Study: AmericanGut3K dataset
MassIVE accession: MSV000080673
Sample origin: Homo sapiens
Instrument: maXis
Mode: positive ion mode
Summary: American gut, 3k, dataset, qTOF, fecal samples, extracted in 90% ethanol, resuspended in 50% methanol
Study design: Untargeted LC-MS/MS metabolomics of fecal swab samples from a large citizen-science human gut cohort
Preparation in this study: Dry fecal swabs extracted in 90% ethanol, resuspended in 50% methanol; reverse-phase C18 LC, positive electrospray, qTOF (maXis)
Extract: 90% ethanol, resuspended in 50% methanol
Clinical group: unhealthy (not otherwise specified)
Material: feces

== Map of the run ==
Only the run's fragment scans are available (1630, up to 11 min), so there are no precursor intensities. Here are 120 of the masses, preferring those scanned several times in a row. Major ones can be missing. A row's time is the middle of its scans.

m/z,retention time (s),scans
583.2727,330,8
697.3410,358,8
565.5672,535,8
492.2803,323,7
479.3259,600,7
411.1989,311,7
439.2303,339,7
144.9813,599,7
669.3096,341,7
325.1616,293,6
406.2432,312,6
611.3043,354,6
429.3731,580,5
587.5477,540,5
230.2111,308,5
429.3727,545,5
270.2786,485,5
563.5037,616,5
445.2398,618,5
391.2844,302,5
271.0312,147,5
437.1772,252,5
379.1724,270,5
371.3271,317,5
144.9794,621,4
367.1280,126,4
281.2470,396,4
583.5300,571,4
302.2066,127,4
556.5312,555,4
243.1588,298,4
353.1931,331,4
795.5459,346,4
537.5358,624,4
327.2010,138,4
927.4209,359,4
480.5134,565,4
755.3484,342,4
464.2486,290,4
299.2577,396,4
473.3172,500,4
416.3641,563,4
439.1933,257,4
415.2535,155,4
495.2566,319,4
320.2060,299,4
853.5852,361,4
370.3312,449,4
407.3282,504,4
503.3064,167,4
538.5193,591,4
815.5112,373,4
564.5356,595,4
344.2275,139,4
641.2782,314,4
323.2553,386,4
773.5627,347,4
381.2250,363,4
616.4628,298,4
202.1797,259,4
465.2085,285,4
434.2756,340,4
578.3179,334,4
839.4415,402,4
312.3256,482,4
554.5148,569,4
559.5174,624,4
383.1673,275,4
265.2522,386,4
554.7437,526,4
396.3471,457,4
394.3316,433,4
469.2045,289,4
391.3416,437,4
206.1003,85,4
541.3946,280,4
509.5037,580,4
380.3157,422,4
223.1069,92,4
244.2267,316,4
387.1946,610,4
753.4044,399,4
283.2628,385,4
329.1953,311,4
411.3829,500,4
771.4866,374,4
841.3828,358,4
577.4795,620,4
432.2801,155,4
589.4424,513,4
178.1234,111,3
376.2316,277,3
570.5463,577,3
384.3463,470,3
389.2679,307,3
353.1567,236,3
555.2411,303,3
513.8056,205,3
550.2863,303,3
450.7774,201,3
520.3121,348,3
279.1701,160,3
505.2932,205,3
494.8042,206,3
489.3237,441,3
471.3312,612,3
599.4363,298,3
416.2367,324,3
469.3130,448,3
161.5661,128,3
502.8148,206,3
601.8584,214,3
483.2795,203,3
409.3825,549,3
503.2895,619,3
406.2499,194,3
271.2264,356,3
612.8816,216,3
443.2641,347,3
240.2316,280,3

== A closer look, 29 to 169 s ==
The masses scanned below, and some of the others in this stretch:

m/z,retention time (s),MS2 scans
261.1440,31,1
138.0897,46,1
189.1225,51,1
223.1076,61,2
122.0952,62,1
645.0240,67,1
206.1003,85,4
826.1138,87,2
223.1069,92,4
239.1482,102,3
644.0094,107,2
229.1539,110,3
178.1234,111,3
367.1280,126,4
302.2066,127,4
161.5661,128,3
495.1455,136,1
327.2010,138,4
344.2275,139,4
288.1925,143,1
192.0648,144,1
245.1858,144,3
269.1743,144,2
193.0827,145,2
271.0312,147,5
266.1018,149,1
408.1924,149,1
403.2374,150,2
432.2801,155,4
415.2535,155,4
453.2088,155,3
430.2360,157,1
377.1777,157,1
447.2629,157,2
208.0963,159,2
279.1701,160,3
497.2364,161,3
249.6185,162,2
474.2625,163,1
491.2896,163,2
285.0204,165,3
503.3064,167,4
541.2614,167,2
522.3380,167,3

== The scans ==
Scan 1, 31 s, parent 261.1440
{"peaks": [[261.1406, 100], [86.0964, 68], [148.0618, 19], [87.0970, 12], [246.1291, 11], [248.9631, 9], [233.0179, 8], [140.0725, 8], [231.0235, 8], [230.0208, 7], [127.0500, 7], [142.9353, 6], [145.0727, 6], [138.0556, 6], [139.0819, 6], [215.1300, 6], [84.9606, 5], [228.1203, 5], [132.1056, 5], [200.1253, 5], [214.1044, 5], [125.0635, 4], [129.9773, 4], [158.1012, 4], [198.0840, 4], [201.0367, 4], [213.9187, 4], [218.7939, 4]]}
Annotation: Low-mass fragments fit 127.0500 C5H7N2O2+, 86.0964 C5H12N+. Commonly read as 86.0964 (leucine or isoleucine immonium), though other structures fit.

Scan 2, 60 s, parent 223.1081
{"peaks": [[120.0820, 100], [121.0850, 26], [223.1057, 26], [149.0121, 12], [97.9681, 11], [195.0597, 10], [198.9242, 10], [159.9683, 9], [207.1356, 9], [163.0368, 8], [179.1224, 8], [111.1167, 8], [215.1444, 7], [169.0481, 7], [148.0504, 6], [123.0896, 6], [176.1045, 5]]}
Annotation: Best ion formula, uncertain: C11H15N2O3+. This scan alone may not settle the call.

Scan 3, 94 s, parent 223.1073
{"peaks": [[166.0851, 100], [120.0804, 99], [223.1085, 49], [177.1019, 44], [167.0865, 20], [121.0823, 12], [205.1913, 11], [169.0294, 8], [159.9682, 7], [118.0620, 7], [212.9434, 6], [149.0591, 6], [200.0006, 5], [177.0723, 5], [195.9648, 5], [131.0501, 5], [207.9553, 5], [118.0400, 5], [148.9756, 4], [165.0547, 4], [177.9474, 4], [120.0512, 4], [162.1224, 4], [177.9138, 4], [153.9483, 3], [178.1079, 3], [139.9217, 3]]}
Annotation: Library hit: Glycyl-L-phenylalanine; C11H14N2O3; [M+H]+; NCC(=O)NC(Cc1ccccc1)C(=O)O.
Assigned peaks: 120.0804: C8H10N+ phenylalanine immonium; 149.0591: C9H9O2+ from *C(Cc1ccccc1)C(=O)O; 165.0547: C9H9O3+ loss of C2H6N2; 166.0851: C9H12NO2+ from *NC(Cc1ccccc1)C(=O)O; 177.1019: C10H13N2O+ loss of CH2O2; 223.1085: C11H15N2O3+ precursor

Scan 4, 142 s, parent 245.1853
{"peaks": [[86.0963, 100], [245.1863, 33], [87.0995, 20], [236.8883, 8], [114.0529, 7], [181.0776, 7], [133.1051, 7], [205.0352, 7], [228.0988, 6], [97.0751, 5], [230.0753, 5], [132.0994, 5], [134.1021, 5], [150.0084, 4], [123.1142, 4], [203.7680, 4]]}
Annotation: Ion C12H25N2O3+, likely [M+H]+ of C12H24N2O3; structure open. This scan alone may not settle the call. Estimated probability 0.85.
Assigned peaks: 86.0963: C5H12N+ loss of C7H13NO3; 97.0751: C5H9N2+ loss of C7H16O3; 245.1863: C12H25N2O3+ precursor
Chance of each structure for C12H24N2O3 [M+H]+: Leucylleucine, CC(C)CC(N)C(=O)NC(CC(C)C)C(=O)O: 0.24; H-Leu-Ile-OH, CCC(C)C(NC(=O)C(N)CC(C)C)C(=O)O: 0.07; H-Ile-Leu-OH, CCC(C)C(N)C(=O)NC(CC(C)C)C(=O)O: 0.05; something else: 0.64

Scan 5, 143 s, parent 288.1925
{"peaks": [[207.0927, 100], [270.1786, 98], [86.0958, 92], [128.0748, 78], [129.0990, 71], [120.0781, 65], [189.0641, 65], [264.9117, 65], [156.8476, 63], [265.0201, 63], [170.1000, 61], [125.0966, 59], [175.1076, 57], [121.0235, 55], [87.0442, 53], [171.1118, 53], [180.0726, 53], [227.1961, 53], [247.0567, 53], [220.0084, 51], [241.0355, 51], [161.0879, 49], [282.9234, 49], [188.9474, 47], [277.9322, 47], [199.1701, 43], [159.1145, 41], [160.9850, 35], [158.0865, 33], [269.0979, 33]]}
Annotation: Best ion formula, uncertain: C13H26N3O4+. This scan alone may not settle the call. Some main peaks are unassigned, so the spectrum may be mixed.

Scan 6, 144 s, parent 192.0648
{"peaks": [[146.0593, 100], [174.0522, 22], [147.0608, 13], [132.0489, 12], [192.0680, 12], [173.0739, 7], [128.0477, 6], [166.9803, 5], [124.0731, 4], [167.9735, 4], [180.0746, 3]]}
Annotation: Tentatively (2-oxo-2,3-dihydro-1H-indol-3-yl)acetic acid, O=C(O)CC1C(O)=Nc2ccccc21 (C10H9NO3, [M+H]+). This scan alone may not settle the call. Estimated probability 0.56.
Assigned peaks: 146.0593: C9H8NO+ loss of CH2O2
Chance of each structure for C10H9NO3 [M+H]+: (2-oxo-2,3-dihydro-1H-indol-3-yl)acetic acid, O=C(O)CC1C(O)=Nc2ccccc21: 0.56; 5-hydroxyindole-3-acetic acid, O=C(O)Cc1c[nH]c2ccc(O)cc12: 0.04; something else: 0.40

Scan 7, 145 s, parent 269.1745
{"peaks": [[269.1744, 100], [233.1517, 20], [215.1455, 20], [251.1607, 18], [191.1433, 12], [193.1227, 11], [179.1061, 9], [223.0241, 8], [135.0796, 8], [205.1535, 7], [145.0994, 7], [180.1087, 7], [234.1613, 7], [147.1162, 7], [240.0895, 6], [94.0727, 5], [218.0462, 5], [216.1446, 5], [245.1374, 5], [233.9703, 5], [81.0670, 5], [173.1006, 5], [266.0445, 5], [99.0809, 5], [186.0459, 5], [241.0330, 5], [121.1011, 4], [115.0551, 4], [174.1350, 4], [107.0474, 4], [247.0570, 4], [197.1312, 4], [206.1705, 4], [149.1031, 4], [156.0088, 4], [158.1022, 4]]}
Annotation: Composition C15H25O4+; not identified further.

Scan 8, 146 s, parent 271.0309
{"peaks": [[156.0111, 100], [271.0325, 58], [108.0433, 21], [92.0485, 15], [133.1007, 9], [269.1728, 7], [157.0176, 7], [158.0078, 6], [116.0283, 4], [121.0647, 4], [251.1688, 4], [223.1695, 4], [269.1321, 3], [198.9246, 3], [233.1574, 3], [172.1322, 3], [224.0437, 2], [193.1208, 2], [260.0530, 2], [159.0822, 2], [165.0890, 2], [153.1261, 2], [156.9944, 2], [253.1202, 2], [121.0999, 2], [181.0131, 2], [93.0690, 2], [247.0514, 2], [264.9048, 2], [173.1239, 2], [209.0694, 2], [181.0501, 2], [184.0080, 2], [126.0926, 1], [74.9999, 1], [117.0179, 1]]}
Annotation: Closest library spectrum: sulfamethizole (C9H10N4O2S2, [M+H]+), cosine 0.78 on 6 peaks; too weak to name it. Low-mass fragments fit 92.0485 C6H6N+.

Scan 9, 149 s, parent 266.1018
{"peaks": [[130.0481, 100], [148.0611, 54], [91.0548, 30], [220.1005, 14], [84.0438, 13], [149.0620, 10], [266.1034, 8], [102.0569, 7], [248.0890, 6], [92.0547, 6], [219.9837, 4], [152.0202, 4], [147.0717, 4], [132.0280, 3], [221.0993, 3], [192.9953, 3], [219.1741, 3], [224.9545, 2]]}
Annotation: Best ion formula, uncertain: C13H16NO5+. The call may need more than this one scan. Some main peaks are unassigned, so the spectrum may be mixed.

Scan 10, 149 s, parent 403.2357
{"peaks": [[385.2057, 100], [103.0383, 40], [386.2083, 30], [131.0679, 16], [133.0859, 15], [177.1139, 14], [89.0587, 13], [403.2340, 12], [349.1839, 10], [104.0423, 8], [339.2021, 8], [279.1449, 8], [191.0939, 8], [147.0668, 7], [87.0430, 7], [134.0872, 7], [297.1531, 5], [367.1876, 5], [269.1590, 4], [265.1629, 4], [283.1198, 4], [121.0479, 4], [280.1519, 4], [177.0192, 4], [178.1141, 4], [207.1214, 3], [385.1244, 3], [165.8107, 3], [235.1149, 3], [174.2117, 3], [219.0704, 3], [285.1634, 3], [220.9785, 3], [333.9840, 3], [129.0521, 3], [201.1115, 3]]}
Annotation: Probably not a sample metabolite as such: magnesium adduct ion, MgC14H36N4O6Na+. Estimated probability 0.73.

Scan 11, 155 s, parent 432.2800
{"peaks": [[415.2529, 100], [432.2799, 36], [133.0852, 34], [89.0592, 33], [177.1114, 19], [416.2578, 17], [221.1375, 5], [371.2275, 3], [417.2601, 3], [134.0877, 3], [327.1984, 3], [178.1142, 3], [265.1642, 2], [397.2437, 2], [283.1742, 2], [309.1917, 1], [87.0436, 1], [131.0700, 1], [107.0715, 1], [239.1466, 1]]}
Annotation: Likely Nonaethylene glycol, OCCOCCOCCOCCOCCOCCOCCOCCOCCO (C18H38O10, [M+NH4]+). Estimated probability 0.87. Class: Organooxygen compounds.
Assigned peaks: 89.0592: C4H9O2+ from *CCOCCO; 133.0852: C6H13O3+ from *CCOCCOCCO; 177.1114: C8H17O4+ from *CCOCCOCCOCCO; 221.1375: C10H21O5+ from *CCOCCOCCOCCOCCO; 415.2529: C18H39O10+ loss of NH3; 432.2799: C18H42NO10+ precursor
Chance of each structure for C18H38O10 [M+NH4]+: Nonaethylene glycol, OCCOCCOCCOCCOCCOCCOCCOCCOCCO: 0.87; something else: 0.13

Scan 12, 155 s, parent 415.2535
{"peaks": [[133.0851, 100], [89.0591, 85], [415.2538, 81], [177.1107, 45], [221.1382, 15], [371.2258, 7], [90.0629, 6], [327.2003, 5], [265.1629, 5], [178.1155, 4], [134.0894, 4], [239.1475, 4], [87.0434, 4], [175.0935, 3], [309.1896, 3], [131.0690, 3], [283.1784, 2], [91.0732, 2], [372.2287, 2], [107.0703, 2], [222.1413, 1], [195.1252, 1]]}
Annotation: Comes out with scan 11, and together they fit one molecule, C18H38O10, as [M+NH4]+ there and [M+H]+ here. Putatively Nonaethylene glycol (C18H38O10, [M+H]+): OCCOCCOCCOCCOCCOCCOCCOCCOCCO Isomers are not excluded.
Assigned peaks: 87.0434: C4H7O2+; 89.0591: C4H9O2+ from *CCOCCO; 107.0703: C4H11O3+ from *OCCOCCO; 131.0690: C6H11O3+; 133.0851: C6H13O3+ from *CCOCCOCCO; 177.1107: C8H17O4+ from *CCOCCOCCOCCO; 221.1382: C10H21O5+ from *CCOCCOCCOCCOCCO; 239.1475: C10H23O6+ from *OCCOCCOCCOCCOCCO; 265.1629: C12H25O6+ from *CCOCCOCCOCCOCCOCCO; 309.1896: C14H29O7+ from *CCOCCOCCOCCOCCOCCOCCO; 327.2003: C14H31O8+ from *OCCOCCOCCOCCOCCOCCOCCO; 371.2258: C16H35O9+ loss of C2H4O; 415.2538: C18H39O10+ precursor

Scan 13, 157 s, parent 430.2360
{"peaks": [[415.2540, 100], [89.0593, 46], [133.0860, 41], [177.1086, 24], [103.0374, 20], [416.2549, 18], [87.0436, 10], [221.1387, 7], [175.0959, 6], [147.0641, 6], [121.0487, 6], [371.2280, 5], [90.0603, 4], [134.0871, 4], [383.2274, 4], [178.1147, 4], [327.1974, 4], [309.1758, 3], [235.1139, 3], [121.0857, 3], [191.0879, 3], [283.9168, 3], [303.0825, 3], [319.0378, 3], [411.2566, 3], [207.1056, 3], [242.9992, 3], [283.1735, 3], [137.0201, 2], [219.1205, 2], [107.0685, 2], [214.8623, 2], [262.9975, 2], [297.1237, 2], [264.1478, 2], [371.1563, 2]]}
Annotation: Low-mass fragments fit 133.0860 C6H13O3+, 89.0593 C4H9O2+, 87.0436 C4H7O2+. Commonly read as 133.0860 (polyethylene glycol unit), 89.0593 (polyethylene glycol unit), though other structures fit.

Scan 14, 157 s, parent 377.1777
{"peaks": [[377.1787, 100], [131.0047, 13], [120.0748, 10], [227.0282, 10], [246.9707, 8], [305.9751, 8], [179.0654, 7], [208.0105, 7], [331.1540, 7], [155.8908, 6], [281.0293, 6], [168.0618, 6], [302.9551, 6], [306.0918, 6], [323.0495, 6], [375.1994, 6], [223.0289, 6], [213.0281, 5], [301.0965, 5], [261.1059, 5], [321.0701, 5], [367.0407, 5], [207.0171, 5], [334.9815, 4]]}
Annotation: Best ion formula, uncertain: C15H30NaO9+. Another ion of the same compound would help confirm this.

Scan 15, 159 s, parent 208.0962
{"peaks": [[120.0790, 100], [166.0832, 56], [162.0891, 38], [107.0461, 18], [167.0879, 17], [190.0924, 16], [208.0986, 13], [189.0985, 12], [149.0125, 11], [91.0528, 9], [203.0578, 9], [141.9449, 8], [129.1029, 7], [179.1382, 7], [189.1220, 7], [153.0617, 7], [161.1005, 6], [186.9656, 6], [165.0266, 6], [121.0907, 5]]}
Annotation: Composition C11H14NO3+; not identified further.

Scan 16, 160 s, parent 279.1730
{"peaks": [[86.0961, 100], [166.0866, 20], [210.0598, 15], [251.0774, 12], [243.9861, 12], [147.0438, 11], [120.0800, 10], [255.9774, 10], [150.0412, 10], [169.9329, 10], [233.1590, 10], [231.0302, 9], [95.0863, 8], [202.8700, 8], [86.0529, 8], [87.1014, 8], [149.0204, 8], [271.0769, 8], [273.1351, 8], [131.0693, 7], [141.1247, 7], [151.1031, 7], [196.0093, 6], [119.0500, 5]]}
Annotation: Low-mass fragments fit 86.0961 C5H12N+. Commonly read as 86.0961 (leucine or isoleucine immonium), though other structures fit.

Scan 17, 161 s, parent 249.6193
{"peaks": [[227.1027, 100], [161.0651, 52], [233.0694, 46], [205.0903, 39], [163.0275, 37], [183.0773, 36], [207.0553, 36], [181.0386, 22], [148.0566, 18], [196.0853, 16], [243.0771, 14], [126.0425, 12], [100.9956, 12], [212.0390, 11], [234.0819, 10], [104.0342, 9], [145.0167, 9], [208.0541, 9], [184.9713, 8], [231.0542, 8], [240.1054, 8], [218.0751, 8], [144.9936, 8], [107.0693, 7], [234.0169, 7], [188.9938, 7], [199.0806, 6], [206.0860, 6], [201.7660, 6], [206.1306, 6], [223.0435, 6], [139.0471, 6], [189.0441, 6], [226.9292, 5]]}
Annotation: No annotation.

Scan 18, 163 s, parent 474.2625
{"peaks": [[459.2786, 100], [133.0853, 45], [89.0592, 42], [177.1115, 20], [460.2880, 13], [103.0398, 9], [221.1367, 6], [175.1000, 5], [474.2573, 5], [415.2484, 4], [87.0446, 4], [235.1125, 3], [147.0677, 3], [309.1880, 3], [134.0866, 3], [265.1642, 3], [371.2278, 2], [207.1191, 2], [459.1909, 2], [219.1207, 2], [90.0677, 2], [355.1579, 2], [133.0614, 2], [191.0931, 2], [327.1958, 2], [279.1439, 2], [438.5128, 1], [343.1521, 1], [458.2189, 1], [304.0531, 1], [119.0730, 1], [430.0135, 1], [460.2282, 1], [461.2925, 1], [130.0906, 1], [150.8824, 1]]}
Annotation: Low-mass fragments fit 133.0853 C6H13O3+, 89.0592 C4H9O2+. Commonly read as 133.0853 (polyethylene glycol unit), 89.0592 (polyethylene glycol unit), though other structures fit.

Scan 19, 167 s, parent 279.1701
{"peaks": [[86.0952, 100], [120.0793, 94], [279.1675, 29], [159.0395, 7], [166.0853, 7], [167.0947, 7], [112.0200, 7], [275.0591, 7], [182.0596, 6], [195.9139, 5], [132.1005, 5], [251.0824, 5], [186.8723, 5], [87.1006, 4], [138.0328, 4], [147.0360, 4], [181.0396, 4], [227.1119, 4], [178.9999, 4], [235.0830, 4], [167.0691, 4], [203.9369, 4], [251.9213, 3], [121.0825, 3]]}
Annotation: Ion C15H23N2O3+, likely [M+H]+ of C15H22N2O3; structure open. This scan alone may not settle the call. Estimated probability 0.88.
Assigned peaks: 86.0952: C5H12N+ loss of C10H11NO3; 120.0793: C8H10N+ loss of C7H13NO3; 132.1005: C6H14NO2+ loss of C9H9NO; 166.0853: C9H12NO2+ loss of C6H11NO; 279.1675: C15H23N2O3+ precursor

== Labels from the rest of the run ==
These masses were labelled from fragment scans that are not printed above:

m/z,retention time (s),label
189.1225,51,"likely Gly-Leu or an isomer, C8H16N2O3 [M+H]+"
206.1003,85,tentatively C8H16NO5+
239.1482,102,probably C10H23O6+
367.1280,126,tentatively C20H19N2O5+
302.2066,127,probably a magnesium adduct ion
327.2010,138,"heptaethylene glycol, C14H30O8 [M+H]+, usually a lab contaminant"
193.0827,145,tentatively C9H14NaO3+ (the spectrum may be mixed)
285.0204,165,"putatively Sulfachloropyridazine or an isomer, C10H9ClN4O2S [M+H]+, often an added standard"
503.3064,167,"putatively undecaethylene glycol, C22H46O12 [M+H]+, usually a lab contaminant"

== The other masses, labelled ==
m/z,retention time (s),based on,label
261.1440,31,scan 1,not assigned
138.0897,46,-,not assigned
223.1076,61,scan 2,tentatively C11H15N2O3+
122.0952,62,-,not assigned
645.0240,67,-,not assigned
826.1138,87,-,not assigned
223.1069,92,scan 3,"putatively Glycyl-L-phenylalanine, C11H14N2O3 [M+H]+"
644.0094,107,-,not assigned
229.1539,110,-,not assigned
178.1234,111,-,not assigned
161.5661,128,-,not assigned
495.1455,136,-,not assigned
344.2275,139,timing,"probably [M+NH4]+ of the molecule that gives 327.2010 (heptaethylene glycol), usually a lab contaminant"
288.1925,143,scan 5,tentatively C13H26N3O4+ (the spectrum may be mixed)
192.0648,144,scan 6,"tentatively (2-oxo-2,3-dihydro-1H-indol-3-yl)acetic acid, C10H9NO3 [M+H]+"
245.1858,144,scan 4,probably C12H24N2O3 [M+H]+
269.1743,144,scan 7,probably C15H25O4+
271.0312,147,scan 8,not assigned
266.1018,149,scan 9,tentatively C13H16NO5+ (the spectrum may be mixed)
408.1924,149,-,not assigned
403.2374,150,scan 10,probably a magnesium adduct ion
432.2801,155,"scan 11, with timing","probably [M+NH4]+ of the molecule that gives 415.2535 (putatively Nonaethylene glycol), usually a lab contaminant"
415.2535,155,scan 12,"putatively Nonaethylene glycol, C18H38O10 [M+H]+, usually a lab contaminant"
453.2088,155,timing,"probably [M+K]+ of the molecule that gives 415.2535 (putatively Nonaethylene glycol), usually a lab contaminant"
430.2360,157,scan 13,not assigned
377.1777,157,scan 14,tentatively C15H30NaO9+
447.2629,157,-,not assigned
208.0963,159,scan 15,probably C11H14NO3+
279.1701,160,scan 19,probably C15H22N2O3 [M+H]+
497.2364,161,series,"likely a PEG-type polymer or detergent, one of a series with steps of C2H4O"
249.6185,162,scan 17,not assigned
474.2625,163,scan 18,not assigned
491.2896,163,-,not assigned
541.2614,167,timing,"probably [M+K]+ of the molecule that gives 503.3064 (putatively undecaethylene glycol), usually a lab contaminant"
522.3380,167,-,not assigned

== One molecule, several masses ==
- At 138 s, 2 masses probably come from one molecule, heptaethylene glycol (C14H30O8), usually a lab contaminant: 327.2010 [M+H]+ and 344.2275 [M+NH4]+.
- At 155 s, 3 masses probably come from one molecule, putatively Nonaethylene glycol (C18H38O10), usually a lab contaminant: 415.2535 [M+H]+, 432.2801 [M+NH4]+ and 453.2088 [M+K]+.
- At 167 s, 2 masses probably come from one molecule, putatively undecaethylene glycol (C22H46O12), usually a lab contaminant: 503.3064 [M+H]+ and 541.2614 [M+K]+.